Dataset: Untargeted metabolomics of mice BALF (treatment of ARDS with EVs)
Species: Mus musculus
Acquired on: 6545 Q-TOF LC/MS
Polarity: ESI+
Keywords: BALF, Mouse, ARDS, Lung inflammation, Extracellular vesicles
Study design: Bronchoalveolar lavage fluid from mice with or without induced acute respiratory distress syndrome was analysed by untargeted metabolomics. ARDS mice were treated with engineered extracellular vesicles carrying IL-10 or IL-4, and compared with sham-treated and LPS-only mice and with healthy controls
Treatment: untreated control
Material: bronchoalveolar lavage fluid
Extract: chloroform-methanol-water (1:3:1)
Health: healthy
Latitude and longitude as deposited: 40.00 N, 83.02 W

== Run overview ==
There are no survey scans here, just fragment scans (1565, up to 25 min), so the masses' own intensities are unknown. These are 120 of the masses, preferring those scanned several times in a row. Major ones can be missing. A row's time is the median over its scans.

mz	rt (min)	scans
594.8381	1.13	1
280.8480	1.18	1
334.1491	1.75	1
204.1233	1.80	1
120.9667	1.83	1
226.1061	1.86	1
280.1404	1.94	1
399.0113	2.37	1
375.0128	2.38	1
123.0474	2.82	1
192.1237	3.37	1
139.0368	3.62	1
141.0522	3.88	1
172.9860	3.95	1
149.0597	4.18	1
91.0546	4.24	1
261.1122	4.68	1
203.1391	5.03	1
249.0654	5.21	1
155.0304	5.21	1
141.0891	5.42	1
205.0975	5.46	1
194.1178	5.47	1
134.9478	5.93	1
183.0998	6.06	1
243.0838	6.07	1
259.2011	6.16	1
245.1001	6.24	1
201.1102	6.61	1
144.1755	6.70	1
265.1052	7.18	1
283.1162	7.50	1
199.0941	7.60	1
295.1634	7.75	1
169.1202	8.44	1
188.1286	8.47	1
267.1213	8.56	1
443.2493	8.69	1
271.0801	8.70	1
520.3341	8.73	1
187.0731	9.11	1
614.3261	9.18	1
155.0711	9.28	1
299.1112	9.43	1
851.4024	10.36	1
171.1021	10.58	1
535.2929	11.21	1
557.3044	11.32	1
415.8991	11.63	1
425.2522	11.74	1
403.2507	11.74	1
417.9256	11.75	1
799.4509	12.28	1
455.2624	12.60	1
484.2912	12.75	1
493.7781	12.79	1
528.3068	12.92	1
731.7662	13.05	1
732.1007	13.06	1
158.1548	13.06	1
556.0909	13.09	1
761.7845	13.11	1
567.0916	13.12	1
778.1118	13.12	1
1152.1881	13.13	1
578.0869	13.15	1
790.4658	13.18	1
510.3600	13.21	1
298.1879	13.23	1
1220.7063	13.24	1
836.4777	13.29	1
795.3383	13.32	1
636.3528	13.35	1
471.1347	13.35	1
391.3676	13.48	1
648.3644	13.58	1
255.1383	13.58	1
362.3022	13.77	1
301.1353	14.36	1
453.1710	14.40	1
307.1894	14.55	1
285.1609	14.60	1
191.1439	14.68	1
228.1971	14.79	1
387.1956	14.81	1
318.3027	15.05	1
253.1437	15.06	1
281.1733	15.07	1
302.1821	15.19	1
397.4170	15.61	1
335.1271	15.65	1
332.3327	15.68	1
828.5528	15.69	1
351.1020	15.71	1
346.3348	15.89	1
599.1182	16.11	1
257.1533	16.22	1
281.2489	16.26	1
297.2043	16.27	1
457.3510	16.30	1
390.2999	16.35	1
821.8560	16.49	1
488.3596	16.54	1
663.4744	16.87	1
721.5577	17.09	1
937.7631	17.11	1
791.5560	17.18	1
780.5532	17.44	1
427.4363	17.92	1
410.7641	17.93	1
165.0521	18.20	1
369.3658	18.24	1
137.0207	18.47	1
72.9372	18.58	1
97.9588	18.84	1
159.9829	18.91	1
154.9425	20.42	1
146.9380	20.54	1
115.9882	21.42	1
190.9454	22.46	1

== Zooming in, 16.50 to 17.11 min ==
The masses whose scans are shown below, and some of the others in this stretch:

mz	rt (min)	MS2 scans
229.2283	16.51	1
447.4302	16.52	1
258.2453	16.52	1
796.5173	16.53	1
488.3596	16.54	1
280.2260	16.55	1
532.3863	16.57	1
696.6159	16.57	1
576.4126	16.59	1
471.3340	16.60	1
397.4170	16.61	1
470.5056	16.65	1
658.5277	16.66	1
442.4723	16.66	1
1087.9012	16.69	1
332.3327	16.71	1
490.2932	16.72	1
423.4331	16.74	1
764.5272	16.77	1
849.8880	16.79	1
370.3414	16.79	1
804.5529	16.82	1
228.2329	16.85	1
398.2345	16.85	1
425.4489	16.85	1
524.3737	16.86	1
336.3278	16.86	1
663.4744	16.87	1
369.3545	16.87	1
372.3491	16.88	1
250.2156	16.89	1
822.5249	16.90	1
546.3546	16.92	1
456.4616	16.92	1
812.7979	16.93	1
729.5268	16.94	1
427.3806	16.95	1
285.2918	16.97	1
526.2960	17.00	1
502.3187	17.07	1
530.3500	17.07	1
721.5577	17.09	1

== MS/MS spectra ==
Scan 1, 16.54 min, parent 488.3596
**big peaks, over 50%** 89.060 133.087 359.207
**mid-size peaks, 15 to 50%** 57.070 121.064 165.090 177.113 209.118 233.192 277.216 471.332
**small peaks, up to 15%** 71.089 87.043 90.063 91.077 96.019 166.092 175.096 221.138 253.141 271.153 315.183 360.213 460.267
Likely CC(C)(C)CC(C)(C)c1ccc(OCCOCCOCCOCCOCCOCCO)cc1 (C26H46O7, [M+NH4]+). Class: Benzene and substituted derivatives.
Chance of each structure for C26H46O7 [M+NH4]+:
0.77 CC(C)(C)CC(C)(C)c1ccc(OCCOCCOCCOCCOCCOCCO)cc1
0.23 not listed
Assigned peaks:
m/z 471.332 C26H47O7+ (loss of NH3)
m/z 359.207 C18H31O7+ (piece *c1ccc(OCCOCCOCCOCCOCCOCCO)cc1)
m/z 271.153 C14H23O5+
m/z 233.192 C16H25O+ (piece *CCOc1ccc(C(C)(C)CC(C)(C)C)cc1)
m/z 209.118 C12H17O3+
m/z 175.096 C8H15O4+
m/z 165.090 C10H13O2+
m/z 121.064 C8H9O+
m/z 57.070 C4H9+ (piece *C(C)(C)C)

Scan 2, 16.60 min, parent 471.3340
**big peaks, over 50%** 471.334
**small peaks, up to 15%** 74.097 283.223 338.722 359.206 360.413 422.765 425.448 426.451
Elutes with scan 1, and together they fit one molecule, C26H46O7, as [M+NH4]+ there and [M+H]+ here. The ion is then C26H47O7+.

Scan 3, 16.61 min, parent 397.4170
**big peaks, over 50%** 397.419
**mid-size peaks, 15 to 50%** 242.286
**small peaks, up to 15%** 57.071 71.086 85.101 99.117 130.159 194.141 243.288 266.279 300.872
C25H53N2O+; most likely C25H52N2O as [M+H]+. No structure assigned. Class: Organic carbonic acids and derivatives.
Chance of each structure for C25H52N2O [M+H]+:
0.21 CCCCCCCCCCCCCCCCNC(=O)NCCCCCCCC (in silico)
0.04 1,1,3-tris(2-ethylhexyl)urea, CCCCC(CC)CNC(=O)N(CC(CC)CCCC)CC(CC)CCCC
0.75 not listed
Assigned peaks:
m/z 397.419 C25H53N2O+ (precursor)
m/z 242.286 C16H36N+ (loss of C9H17NO)
m/z 130.159 C8H20N+
m/z 99.117 C7H15+
m/z 85.101 C6H13+
m/z 71.086 C5H11+
m/z 57.071 C4H9+

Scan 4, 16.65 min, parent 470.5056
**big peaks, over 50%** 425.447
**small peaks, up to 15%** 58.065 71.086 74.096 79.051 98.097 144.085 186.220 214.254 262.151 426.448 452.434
Precursor loses C2H7N to 425.447. Candidate ion formulas, none certain: C29H64N3O+ 0.08. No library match.

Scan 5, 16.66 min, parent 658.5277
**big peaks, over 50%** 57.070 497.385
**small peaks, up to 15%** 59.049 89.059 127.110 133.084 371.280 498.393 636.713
Tentative composition C37H72NO8+.
Chance of each structure for C37H68O8 [M+NH4]+:
0.19 CCCCC(CC)C(=O)OCC(COC(=O)C(CC)CCCC)(COC(=O)C(CC)CCCC)COC(=O)C(CC)CCCC
0.10 CC(C)CCCCC(=O)OCC(COC(=O)CCCCC(C)C)(COC(=O)CCCCC(C)C)COC(=O)CCCCC(C)C
0.05 [3-octanoyloxy-2,2-bis(octanoyloxymethyl)propyl] octanoate, CCCCCCCC(=O)OCC(COC(=O)CCCCCCC)(COC(=O)CCCCCCC)COC(=O)CCCCCCC
0.66 not listed
Assigned peaks:
m/z 497.385 C29H53O6+ (loss of C8H19NO2)
m/z 371.280 C21H39O5+
m/z 59.049 C3H7O+
m/z 57.070 C4H9+

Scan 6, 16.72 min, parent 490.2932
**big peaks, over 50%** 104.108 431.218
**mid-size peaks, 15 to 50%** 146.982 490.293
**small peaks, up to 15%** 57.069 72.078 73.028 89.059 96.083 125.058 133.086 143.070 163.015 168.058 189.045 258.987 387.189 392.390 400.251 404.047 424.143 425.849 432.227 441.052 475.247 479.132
Lipid LPC 14:0 (C22H46NO7P, [M+Na]+); chains and positions are not fixed.
Assigned peaks:
m/z 490.293 C22H46NNaO7P+ (precursor)
m/z 431.218 C19H37NaO7P+ (loss of C3H9N)
m/z 387.189 C17H33NaO6P+ (loss of C5H13NO)
m/z 146.982 C2H5NaO4P+
m/z 143.070 C7H11O3+
m/z 133.086 C6H13O3+
m/z 125.058 C5H10NaO2+
m/z 104.108 C5H14NO+
m/z 89.059 C4H9O2+
m/z 73.028 C3H5O2+
m/z 57.069 C4H9+

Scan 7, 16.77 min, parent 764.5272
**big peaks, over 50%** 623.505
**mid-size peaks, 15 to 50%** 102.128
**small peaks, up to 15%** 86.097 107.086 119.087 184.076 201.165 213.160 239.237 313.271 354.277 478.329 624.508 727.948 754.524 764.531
Composition C43H75NO8P+; not identified further. Class: Glycerophospholipids.
Assigned peaks:
m/z 764.531 C43H75NO8P+ (precursor)
m/z 623.505 C41H67O4+ (loss of C2H8NO4P)
m/z 478.329 C24H49NO6P+
m/z 239.237 C16H31O+
m/z 201.165 C15H21+
m/z 184.076 C12H10NO+
m/z 119.087 C9H11+
m/z 107.086 C8H11+
m/z 102.128 C6H16N+
m/z 86.097 C5H12N+

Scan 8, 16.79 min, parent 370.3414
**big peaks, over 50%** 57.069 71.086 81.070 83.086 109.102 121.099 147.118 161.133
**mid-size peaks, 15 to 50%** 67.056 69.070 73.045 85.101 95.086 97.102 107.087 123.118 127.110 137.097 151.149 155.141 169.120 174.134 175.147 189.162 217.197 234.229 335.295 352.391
No confident formula. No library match.

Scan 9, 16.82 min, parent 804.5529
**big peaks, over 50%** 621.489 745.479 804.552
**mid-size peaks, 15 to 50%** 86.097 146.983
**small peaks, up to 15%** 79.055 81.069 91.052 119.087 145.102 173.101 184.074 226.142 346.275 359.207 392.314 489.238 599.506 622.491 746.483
C44H80NNaO8P+; most likely C44H80NO8P as [M+Na]+. No structure assigned. Class: Glycerophospholipids.
Assigned peaks:
m/z 804.552 C44H80NNaO8P+ (precursor)
m/z 745.479 C41H71NaO8P+ (loss of C3H9N)
m/z 489.238 C25H39NaO6P+
m/z 346.275 C22H36NO2+
m/z 226.142 C10H21NNaO3+
m/z 146.983 C2H5NaO4P+
m/z 145.102 C11H13+
m/z 86.097 C5H12N+
m/z 81.069 C6H9+
m/z 79.055 C6H7+

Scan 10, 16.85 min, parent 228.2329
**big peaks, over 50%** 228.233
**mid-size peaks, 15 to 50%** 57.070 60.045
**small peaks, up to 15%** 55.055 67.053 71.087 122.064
C14H30NO+; most likely C14H29NO as [M+H]+. No structure assigned.
Chance of each structure for C14H29NO [M+H]+:
0.48 N-dodecylacetamide, CCCCCCCCCCCCNC(C)=O
0.52 not listed
Assigned peaks:
m/z 228.233 C14H30NO+ (precursor)
m/z 60.045 C2H6NO+ (loss of C12H24)
m/z 57.070 C4H9+ (loss of C10H21NO)
m/z 55.055 C4H7+ (loss of C10H23NO)

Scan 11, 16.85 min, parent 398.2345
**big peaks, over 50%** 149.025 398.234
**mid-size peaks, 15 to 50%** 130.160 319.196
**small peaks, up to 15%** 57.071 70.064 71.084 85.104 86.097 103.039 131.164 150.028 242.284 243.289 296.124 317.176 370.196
[M+H]+ of C24H31NO4; probably Diethylamino hydroxybenzoyl hexyl benzoate, CCCCCCOC(=O)c1ccccc1C(=O)c1ccc(N(CC)CC)cc1O or a near isomer. Class: Benzene and substituted derivatives.
Chance of each structure for C24H31NO4 [M+H]+:
0.36 Diethylamino hydroxybenzoyl hexyl benzoate, CCCCCCOC(=O)c1ccccc1C(=O)c1ccc(N(CC)CC)cc1O
0.06 hexyl 2-[3-(diethylamino)-2-hydroxybenzoyl]benzoate, CCCCCCOC(=O)c1ccccc1C(=O)c1cccc(N(CC)CC)c1O
0.58 not listed
Assigned peaks:
m/z 398.234 C24H32NO4+ (precursor)
m/z 317.176 C19H25O4+ (loss of C5H7N)
m/z 149.025 C8H5O3+
m/z 130.160 C8H20N+
m/z 103.039 C4H7O3+
m/z 86.097 C5H12N+
m/z 70.064 C4H8N+
m/z 57.071 C4H9+

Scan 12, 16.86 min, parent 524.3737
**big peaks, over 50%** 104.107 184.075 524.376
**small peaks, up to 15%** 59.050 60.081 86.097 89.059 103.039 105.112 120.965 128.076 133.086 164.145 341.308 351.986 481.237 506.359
LPC 18:0, C26H54NO7P, [M+H]+; lysophosphatidylcholine by its class-specific fragments.
Assigned peaks:
m/z 524.376 C26H55NO7P+ (precursor)
m/z 506.359 C26H53NO6P+ (loss of H2O)
m/z 104.107 C5H14NO+
m/z 103.039 C4H7O3+
m/z 86.097 C5H12N+
m/z 60.081 C3H10N+
m/z 59.050 C3H7O+

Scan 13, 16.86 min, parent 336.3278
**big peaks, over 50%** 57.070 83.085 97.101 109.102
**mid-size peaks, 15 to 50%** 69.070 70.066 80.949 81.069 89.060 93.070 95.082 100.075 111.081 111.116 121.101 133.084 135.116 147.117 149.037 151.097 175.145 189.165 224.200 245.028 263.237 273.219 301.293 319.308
Composition C22H42NO+; not identified further.
Assigned peaks:
m/z 263.237 C18H31O+ (loss of C4H11N)
m/z 224.200 C14H26NO+ (loss of C8H16)
m/z 147.117 C11H15+
m/z 135.116 C10H15+
m/z 121.101 C9H13+
m/z 111.081 C7H11O+
m/z 109.102 C8H13+
m/z 100.075 C5H10NO+
m/z 97.101 C7H13+
m/z 93.070 C7H9+
m/z 83.085 C6H11+
m/z 70.066 C4H8N+
m/z 69.070 C5H9+
m/z 57.070 C4H9+

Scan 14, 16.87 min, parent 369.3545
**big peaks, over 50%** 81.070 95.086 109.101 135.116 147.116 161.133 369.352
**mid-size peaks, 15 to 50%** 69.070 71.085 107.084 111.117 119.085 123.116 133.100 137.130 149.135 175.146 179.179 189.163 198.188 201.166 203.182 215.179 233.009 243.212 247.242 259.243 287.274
Composition C27H45+; not identified further. Class: Steroids and steroid derivatives.
Assigned peaks:
m/z 369.352 C27H45+ (precursor)
m/z 287.274 C21H35+ (loss of C6H10)
m/z 259.243 C19H31+ (loss of C8H14)
m/z 247.242 C18H31+ (loss of C9H14)
m/z 243.212 C18H27+ (loss of C9H18)
m/z 215.179 C16H23+ (loss of C11H22)
m/z 189.163 C14H21+ (loss of C13H24)
m/z 179.179 C13H23+ (loss of C14H22)
m/z 161.133 C12H17+
m/z 147.116 C11H15+
m/z 135.116 C10H15+
m/z 133.100 C10H13+
m/z 119.085 C9H11+
m/z 111.117 C8H15+
m/z 109.101 C8H13+
m/z 95.086 C7H11+
m/z 81.070 C6H9+
m/z 71.085 C5H11+
m/z 69.070 C5H9+

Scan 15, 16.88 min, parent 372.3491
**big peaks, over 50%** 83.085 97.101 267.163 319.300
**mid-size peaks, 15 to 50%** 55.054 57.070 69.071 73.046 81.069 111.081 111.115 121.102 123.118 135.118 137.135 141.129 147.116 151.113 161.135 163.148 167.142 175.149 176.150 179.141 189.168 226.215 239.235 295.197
Tentative composition C22H46NO3+.
Assigned peaks:
m/z 319.300 C22H39O+ (loss of 2 H2O + NH3)
m/z 239.235 C16H31O+ (loss of C6H15NO2)
m/z 175.149 C13H19+
m/z 163.148 C12H19+
m/z 151.113 C10H15O+
m/z 147.116 C11H15+
m/z 135.118 C10H15+
m/z 123.118 C9H15+
m/z 121.102 C9H13+
m/z 111.081 C7H11O+
m/z 97.101 C7H13+
m/z 83.085 C6H11+
m/z 81.069 C6H9+
m/z 69.071 C5H9+
m/z 57.070 C4H9+
m/z 55.054 C4H7+

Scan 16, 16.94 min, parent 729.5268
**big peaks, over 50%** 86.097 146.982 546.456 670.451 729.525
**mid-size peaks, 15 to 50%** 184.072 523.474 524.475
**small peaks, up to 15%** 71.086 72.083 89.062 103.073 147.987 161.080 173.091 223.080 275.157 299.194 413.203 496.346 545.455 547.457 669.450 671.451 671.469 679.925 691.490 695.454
A weak lead: PC 30:0, C38H76NO8P, [M+Na]+. The selected precursor is its M+1 isotope peak.

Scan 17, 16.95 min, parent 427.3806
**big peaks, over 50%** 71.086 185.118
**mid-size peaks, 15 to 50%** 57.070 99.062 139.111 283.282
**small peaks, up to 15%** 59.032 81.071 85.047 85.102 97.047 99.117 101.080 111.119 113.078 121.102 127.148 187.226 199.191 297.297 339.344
C26H51O4+; most likely C26H50O4 as [M+H]+. No structure assigned. Class: Fatty Acyls.
Assigned peaks:
m/z 185.118 C10H17O3+
m/z 139.111 C9H15O+
m/z 127.148 C9H19+
m/z 121.102 C9H13+
m/z 99.117 C7H15+
m/z 85.102 C6H13+
m/z 81.071 C6H9+
m/z 71.086 C5H11+
m/z 57.070 C4H9+

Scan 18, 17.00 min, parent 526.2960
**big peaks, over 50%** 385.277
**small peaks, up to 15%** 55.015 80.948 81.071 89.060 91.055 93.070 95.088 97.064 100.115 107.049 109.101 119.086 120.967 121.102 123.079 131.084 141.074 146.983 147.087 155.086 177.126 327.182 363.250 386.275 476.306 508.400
Tentative composition C27H45NO7P+. Class: Glycerophospholipids.
Assigned peaks:
m/z 385.277 C25H37O3+ (loss of C2H8NO4P)
m/z 155.086 C12H11+
m/z 123.079 C8H11O+
m/z 121.102 C9H13+
m/z 119.086 C9H11+
m/z 109.101 C8H13+
m/z 107.049 C7H7O+
m/z 97.064 C6H9O+
m/z 93.070 C7H9+
m/z 91.055 C7H7+
m/z 81.071 C6H9+

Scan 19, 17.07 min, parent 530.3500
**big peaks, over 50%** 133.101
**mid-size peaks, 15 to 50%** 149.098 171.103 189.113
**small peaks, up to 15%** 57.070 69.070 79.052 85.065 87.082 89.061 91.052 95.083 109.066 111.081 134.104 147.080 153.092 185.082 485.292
Composition C31H48NO6+; not identified further. Class: Benzene and substituted derivatives.
Assigned peaks:
m/z 485.292 C29H41O6+ (loss of C2H7N)
m/z 189.113 C9H17O4+
m/z 185.082 C9H13O4+
m/z 171.103 C12H13N+•
m/z 153.092 C9H13O2+
m/z 147.080 C10H11O+
m/z 133.101 C10H13+
m/z 111.081 C7H11O+
m/z 109.066 C7H9O+
m/z 85.065 C5H9O+
m/z 69.070 C5H9+
m/z 57.070 C4H9+

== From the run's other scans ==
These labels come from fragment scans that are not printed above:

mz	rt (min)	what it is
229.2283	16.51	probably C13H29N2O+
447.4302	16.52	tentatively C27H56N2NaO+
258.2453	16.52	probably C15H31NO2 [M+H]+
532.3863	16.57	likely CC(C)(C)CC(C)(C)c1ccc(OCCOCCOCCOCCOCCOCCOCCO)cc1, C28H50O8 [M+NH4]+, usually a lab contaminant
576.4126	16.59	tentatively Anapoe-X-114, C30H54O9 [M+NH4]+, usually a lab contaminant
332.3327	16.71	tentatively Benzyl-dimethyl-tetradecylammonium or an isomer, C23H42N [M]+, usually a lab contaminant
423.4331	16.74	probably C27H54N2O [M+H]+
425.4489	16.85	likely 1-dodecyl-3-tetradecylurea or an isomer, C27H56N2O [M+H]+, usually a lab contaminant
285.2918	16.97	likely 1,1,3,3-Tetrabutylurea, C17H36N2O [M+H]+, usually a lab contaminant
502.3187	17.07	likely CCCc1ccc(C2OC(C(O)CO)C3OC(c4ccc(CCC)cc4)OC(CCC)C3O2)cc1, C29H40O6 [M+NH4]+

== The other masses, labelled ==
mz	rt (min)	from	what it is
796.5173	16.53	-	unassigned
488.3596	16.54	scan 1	likely CC(C)(C)CC(C)(C)c1ccc(OCCOCCOCCOCCOCCOCCO)cc1, C26H46O7 [M+NH4]+, usually a lab contaminant
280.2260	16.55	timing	probably [M+Na]+ of the molecule that gives 258.2453 (C15H31NO2)
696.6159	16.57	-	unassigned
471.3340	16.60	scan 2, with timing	probably [M+H]+ of the molecule that gives 488.3596 (C26H46O7), usually a lab contaminant
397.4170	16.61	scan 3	probably C25H52N2O [M+H]+
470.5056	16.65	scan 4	unassigned
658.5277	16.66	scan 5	tentatively C37H72NO8+
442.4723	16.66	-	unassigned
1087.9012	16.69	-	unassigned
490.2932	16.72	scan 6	LPC 14:0, C22H46NO7P [M+Na]+
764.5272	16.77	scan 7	C43H75NO8P+
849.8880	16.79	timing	probably [2M+H]+ of the molecule that gives 425.4489 (likely 1-dodecyl-3-tetradecylurea or an isomer), usually a lab contaminant
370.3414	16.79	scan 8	unassigned
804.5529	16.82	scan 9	probably C44H80NO8P [M+Na]+
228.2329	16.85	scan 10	probably C14H29NO [M+H]+
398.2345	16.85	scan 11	likely Diethylamino hydroxybenzoyl hexyl benzoate or an isomer, C24H31NO4 [M+H]+
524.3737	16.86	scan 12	LPC 18:0, C26H54NO7P [M+H]+
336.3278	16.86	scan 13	C22H42NO+
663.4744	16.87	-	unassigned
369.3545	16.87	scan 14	C27H45+
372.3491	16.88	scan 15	tentatively C22H46NO3+
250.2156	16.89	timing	probably [M+Na]+ of the molecule that gives 228.2329 (C14H29NO)
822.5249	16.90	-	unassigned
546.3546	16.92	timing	probably [M+Na]+ of the molecule that gives 524.3737 (LPC 18:0)
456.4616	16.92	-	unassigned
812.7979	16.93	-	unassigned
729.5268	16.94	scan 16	perhaps an isotope peak of C38H76NNaO8P+
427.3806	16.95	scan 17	probably C26H50O4 [M+H]+
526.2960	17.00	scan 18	tentatively C27H45NO7P+
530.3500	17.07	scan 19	C31H48NO6+
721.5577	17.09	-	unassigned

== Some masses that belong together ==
- At 16.52 min, 2 masses probably come from one molecule, C15H31NO2: 258.2453 [M+H]+ and 280.2260 [M+Na]+.
- At 16.54 min, 2 masses probably come from one molecule, likely CC(C)(C)CC(C)(C)c1ccc(OCCOCCOCCOCCOCCOCCO)cc1 (C26H46O7), usually a lab contaminant: 488.3596 [M+NH4]+ and 471.3340 [M+H]+.
- At 16.85 min, 2 masses probably come from one molecule, C14H29NO: 228.2329 [M+H]+ and 250.2156 [M+Na]+.
- At 16.85 min, 2 masses probably come from one molecule, likely 1-dodecyl-3-tetradecylurea or an isomer (C27H56N2O), usually a lab contaminant: 425.4489 [M+H]+ and 849.8880 [2M+H]+.
- At 16.86 min, 2 masses probably come from one molecule, LPC 18:0 (C26H54NO7P): 524.3737 [M+H]+ and 546.3546 [M+Na]+.